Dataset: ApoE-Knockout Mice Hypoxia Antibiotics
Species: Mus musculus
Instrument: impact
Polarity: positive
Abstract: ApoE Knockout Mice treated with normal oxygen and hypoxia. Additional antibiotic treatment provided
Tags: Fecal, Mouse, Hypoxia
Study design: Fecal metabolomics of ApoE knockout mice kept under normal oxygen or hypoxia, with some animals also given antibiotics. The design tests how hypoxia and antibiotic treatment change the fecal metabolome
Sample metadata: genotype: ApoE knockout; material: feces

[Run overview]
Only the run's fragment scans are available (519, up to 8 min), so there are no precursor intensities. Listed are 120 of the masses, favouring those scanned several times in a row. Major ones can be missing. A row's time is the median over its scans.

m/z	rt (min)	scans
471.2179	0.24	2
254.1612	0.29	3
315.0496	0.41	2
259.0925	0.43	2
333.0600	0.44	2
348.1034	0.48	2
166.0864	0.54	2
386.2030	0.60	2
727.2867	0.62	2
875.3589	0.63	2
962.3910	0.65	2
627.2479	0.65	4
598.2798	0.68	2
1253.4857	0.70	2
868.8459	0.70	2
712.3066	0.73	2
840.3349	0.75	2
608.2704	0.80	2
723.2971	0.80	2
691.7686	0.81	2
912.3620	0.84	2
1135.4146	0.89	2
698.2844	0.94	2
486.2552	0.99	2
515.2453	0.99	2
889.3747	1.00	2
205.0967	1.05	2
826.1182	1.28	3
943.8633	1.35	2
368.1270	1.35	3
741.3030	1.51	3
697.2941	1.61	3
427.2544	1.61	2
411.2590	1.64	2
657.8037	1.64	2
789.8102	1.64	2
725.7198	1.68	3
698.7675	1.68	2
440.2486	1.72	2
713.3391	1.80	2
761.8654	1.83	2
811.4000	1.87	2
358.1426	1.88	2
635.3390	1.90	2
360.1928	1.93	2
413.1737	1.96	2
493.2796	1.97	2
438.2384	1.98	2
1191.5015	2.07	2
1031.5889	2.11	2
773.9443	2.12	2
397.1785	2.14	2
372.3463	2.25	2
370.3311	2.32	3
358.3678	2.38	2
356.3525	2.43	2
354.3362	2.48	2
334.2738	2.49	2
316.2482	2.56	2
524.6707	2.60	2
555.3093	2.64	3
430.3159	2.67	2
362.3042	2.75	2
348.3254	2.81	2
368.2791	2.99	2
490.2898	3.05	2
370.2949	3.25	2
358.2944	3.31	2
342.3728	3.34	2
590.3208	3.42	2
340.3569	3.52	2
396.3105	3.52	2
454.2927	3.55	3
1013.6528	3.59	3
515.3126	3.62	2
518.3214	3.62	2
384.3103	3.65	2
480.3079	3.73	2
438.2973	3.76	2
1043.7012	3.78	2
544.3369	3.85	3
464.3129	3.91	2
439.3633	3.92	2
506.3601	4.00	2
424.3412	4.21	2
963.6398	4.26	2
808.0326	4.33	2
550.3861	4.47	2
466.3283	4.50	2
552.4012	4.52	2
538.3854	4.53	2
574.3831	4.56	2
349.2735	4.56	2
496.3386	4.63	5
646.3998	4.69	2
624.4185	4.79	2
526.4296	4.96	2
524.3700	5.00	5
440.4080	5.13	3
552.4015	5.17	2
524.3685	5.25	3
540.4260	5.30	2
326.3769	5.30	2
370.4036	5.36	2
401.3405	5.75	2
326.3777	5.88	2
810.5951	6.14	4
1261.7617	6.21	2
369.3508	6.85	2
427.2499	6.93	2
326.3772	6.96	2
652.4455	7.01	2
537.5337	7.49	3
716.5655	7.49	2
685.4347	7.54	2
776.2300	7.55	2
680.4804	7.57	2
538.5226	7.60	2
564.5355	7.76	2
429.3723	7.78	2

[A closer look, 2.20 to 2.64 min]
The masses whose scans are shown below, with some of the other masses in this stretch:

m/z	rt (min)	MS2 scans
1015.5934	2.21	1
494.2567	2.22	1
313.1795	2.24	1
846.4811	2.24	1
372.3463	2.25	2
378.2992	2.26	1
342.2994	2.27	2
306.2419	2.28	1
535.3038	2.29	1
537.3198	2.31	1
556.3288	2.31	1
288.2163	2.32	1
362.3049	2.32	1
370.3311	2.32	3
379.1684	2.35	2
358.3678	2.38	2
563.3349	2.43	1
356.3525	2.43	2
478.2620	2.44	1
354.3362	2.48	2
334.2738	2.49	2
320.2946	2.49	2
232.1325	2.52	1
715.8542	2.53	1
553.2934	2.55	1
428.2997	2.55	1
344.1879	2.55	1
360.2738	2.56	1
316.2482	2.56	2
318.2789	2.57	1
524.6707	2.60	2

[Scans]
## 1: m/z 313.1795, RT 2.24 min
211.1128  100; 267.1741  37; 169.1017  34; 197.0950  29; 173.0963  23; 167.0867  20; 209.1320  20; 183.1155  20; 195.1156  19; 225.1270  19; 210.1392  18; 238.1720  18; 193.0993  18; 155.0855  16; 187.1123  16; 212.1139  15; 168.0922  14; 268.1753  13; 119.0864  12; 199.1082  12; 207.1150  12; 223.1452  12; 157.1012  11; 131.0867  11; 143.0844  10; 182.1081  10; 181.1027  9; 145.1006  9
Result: Mass differences fit CH2O2 to 267.1741. Likely formula C20H24O3 ([M+H]+, ion C20H25O3+).
Structure candidates for C20H24O3 [M+H]+, most likely first:
  CCc1c(C)ccc2c1C(=O)CC1C3(C)CCCC21COC3=O: 26%
  C=C(C)c1ccc2c(c1)C(=O)CC1C(C)(C(=O)O)CCCC21C (in silico): 8%
  CCc1c(C)ccc2c1C(=O)CC1C3(C)CCCC21OCC3=O: 4%
  other: 62%

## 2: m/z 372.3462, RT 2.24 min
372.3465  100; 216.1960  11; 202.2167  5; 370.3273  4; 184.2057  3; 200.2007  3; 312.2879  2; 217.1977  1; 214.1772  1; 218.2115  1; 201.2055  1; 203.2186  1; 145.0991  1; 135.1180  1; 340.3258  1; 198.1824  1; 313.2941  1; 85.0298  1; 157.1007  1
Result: Composition C22H46NO3+; not identified further.

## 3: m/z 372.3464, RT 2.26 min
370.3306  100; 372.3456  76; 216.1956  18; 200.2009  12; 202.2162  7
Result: Likely formula C22H46NO3 ([M]+, ion C22H46NO3+).

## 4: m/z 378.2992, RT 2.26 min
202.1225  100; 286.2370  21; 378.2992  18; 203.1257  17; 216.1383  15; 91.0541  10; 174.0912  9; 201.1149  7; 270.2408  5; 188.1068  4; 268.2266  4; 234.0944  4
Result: Best ion formula, uncertain: C23H40NO3+.

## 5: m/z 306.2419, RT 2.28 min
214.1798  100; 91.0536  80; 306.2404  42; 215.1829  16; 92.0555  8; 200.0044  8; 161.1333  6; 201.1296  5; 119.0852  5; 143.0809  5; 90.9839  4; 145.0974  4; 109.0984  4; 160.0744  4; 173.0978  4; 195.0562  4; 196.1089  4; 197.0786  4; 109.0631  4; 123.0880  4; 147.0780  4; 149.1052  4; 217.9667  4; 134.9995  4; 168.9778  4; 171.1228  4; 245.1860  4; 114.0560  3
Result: Composition C19H32NO2+; not identified further.

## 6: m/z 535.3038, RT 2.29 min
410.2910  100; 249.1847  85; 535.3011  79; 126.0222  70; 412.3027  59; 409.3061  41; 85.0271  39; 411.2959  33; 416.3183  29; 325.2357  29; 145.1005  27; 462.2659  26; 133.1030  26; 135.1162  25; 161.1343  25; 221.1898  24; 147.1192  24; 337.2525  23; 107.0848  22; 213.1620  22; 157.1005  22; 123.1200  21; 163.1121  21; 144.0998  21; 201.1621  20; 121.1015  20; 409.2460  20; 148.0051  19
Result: Best ion formula, uncertain: C25H47N2O8S+.
Structure candidates for C25H43NO8S [M+NH4]+, most likely first:
  CC(CCC(=O)NCOS(=O)(=O)O)C1CCC2C3C(O)CC4CC(O)CCC4(C)C3CC(O)C12C: 16%
  other: 84%

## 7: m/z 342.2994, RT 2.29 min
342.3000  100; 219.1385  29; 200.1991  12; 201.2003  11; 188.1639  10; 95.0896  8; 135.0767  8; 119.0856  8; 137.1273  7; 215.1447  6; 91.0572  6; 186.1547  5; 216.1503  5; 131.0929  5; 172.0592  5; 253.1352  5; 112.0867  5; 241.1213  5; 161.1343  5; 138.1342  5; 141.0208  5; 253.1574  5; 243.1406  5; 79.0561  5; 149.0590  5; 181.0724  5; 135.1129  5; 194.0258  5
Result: Best ion formula, uncertain: C20H40NO3+.

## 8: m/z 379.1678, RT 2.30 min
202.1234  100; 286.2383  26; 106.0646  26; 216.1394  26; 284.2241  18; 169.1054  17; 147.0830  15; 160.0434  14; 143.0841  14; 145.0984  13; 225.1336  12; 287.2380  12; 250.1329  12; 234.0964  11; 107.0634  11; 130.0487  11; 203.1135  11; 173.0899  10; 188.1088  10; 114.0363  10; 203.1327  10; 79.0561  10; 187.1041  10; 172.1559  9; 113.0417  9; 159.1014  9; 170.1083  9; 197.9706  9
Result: Likely formula C19H26N2O4S ([M+H]+, ion C19H27N2O4S+). A better scan would help confirm this.

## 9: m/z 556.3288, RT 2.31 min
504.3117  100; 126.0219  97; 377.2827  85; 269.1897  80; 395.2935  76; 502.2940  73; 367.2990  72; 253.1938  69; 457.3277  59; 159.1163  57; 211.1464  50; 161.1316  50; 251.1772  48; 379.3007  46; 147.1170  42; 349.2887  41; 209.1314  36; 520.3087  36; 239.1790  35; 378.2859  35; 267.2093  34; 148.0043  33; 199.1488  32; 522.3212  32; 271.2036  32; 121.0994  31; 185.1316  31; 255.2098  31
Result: Mass differences fit 2 H2O to 520.3087. Likely formula C29H49NO7S ([M+H]+, ion C29H50NO7S+). Likely class: Steroids and steroid derivatives.
Structure candidates for C29H49NO7S [M+H]+, most likely first:
  CC(=CCCC(C)C1CCC2C3C(O)C(O)C4CC(O)CCC4(C)C3CCC12C)C(=O)NCCS(=O)(=O)O (in silico): 7%
  CC(CCCC(C)C1CCC2C3C(=O)CC4CC(O)CCC4(C)C3CC(O)C12C)C(=O)NCCS(=O)(=O)O (in silico): 3%
  other: 90%

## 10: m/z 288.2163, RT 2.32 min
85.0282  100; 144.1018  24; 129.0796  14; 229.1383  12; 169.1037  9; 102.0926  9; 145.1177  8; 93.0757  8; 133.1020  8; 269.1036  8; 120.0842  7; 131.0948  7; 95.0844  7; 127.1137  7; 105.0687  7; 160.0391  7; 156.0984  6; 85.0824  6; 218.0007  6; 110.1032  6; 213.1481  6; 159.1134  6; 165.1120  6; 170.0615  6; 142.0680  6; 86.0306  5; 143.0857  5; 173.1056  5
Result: Composition C15H30NO4+; not identified further. Likely class: Fatty Acyls.

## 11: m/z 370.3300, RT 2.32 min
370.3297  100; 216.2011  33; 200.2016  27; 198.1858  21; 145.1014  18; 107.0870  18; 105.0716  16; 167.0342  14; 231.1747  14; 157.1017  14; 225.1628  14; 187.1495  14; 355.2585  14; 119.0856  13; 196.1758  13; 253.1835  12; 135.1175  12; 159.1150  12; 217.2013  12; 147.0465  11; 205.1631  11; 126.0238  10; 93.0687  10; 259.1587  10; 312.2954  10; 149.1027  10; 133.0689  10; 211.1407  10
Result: Best ion formula, uncertain: C22H44NO3+. A better scan would help confirm this.

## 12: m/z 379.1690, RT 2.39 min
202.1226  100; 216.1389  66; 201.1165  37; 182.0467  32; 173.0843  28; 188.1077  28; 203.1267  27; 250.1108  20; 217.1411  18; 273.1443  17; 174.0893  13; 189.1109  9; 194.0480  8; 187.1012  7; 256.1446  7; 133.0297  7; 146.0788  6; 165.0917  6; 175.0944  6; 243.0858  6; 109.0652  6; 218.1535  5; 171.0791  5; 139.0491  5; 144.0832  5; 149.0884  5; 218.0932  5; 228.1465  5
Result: Likely formula C19H26N2O4S ([M+H]+, ion C19H27N2O4S+). A better scan would help confirm this.

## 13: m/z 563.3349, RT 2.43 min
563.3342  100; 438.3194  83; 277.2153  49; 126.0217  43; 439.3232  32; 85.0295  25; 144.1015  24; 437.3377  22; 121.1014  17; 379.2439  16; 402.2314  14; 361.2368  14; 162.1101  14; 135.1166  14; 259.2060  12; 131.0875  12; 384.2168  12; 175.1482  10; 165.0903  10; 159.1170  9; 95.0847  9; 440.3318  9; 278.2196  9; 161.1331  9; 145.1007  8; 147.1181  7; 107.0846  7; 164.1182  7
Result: Best ion formula, uncertain: C27H51N2O8S+.
Structure candidates for C27H50N2O8S [M+H]+, most likely first:
  C[N+](C)(C)CC(CC(=O)[O-])OC(=O)CCCCCCCC=CCCCCCCCC(=O)NCCS(=O)(=O)O (in silico): 18%
  other: 82%

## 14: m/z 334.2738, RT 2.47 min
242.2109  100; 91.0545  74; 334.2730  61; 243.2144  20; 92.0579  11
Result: Composition C21H36NO2+; not identified further. A better scan would help confirm this.

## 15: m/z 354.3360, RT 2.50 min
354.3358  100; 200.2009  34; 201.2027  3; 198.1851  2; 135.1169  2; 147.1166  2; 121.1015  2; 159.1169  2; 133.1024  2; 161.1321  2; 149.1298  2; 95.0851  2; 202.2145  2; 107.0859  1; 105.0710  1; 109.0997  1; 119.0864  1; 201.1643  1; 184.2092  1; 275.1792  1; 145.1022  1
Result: Composition C22H44NO2+; not identified further.

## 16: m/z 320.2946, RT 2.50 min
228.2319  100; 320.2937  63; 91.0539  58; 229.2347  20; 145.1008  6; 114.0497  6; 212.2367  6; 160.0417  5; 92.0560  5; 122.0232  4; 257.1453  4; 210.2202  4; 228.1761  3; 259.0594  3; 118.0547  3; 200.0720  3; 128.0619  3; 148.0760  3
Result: Composition C21H38NO+; not identified further. Likely class: Benzene and substituted derivatives.
Structure candidates for C21H38NO [M]+, most likely first:
  benzyl-(2-hydroxydodecyl)-dimethylazanium, CCCCCCCCCCC(O)C[N+](C)(C)Cc1ccccc1: 15%
  other: 85%

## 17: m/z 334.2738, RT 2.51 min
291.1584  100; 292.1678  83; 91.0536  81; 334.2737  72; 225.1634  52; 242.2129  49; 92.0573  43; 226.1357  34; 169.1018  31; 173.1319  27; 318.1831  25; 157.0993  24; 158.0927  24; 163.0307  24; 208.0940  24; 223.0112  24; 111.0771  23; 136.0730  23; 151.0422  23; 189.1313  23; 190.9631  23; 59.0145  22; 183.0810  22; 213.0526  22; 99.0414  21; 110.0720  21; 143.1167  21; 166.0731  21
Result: Best ion formula, uncertain: C21H36NO2+.

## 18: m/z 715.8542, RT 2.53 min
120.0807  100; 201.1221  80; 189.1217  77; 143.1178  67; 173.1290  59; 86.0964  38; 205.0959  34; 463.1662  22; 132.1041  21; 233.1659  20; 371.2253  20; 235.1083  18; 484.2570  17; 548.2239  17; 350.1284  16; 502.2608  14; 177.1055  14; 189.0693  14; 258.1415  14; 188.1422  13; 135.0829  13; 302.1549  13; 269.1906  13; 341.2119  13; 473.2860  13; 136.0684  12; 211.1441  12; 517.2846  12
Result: By mass alone: 143.1178 C7H15N2O+, 120.0807 C8H10N+, 86.0964 C5H12N+. Often a marker: 120.0807 (phenylalanine immonium), 86.0964 (leucine or isoleucine immonium); isomers are possible. Formula: undetermined. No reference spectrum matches.

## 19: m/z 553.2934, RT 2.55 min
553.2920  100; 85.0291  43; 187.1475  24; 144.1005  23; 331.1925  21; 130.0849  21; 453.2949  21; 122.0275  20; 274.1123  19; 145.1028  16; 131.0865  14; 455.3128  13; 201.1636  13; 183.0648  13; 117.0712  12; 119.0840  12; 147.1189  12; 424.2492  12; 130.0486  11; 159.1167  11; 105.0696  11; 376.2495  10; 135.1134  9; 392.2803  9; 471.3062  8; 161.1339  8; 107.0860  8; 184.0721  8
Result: Mass differences fit C5H7NO3 to 424.2492. By mass alone: 159.1167 C12H15+, 107.0860 C8H11+, 105.0696 C8H9+, 85.0291 C4H5O2+. Formula: undetermined. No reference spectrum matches.

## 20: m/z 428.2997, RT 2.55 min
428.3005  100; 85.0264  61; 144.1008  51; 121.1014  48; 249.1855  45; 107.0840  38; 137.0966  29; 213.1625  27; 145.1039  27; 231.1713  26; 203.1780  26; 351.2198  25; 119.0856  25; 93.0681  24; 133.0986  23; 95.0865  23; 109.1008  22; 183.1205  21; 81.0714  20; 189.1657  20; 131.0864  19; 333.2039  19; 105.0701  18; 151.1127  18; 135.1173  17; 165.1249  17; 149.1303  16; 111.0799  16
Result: Best ion formula, uncertain: C23H42NO6+. A better scan would help confirm this.

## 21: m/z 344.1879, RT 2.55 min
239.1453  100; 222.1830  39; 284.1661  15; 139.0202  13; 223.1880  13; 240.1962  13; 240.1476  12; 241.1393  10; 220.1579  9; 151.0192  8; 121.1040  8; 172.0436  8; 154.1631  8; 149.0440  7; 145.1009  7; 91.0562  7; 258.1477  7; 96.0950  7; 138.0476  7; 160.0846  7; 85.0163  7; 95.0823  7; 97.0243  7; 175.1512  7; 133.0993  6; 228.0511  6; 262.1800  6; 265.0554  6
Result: Mass differences fit C2H4O2 to 284.1661. Best ion formula, uncertain: C17H30NO4S+.

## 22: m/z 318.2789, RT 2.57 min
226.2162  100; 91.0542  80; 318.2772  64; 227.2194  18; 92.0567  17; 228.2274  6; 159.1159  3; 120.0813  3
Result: Composition C21H36NO+; not identified further. A better scan would help confirm this.

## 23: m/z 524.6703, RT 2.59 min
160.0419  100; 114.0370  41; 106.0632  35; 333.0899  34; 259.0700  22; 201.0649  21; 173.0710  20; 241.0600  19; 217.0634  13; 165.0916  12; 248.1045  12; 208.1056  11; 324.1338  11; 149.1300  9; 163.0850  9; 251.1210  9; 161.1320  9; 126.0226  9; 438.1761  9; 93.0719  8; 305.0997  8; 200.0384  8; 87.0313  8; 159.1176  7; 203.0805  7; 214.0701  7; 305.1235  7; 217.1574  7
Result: By mass alone: 165.0916 C10H13O2+, 161.1320 C12H17+. Formula: undetermined. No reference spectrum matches.

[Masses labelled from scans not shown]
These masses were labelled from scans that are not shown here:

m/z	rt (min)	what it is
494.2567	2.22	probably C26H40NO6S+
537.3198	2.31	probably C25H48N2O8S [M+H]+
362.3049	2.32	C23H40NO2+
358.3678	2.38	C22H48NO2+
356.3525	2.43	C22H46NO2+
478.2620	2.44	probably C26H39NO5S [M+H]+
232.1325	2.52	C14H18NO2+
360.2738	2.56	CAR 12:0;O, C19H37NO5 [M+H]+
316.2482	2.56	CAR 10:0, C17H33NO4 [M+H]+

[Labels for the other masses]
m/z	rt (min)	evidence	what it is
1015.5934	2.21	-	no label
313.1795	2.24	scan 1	probably C20H24O3 [M+H]+
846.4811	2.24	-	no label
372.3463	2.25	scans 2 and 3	probably C22H46NO3 [M]+
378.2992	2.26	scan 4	tentatively C23H40NO3+
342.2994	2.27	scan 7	tentatively C20H40NO3+
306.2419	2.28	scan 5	C19H32NO2+
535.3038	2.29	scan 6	tentatively C25H47N2O8S+
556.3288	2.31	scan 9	probably C29H49NO7S [M+H]+
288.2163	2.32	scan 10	C15H30NO4+
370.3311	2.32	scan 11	tentatively C22H44NO3+
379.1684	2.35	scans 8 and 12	probably C19H26N2O4S [M+H]+
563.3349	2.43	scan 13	tentatively C27H51N2O8S+
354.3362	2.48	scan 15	C22H44NO2+
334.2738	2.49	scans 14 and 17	probably C21H36NO2+
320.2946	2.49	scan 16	C21H38NO+
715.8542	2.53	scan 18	no label
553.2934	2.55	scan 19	no label
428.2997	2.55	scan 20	tentatively C23H42NO6+
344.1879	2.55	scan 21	tentatively C17H30NO4S+
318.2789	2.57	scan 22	probably C21H36NO+
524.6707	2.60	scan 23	no label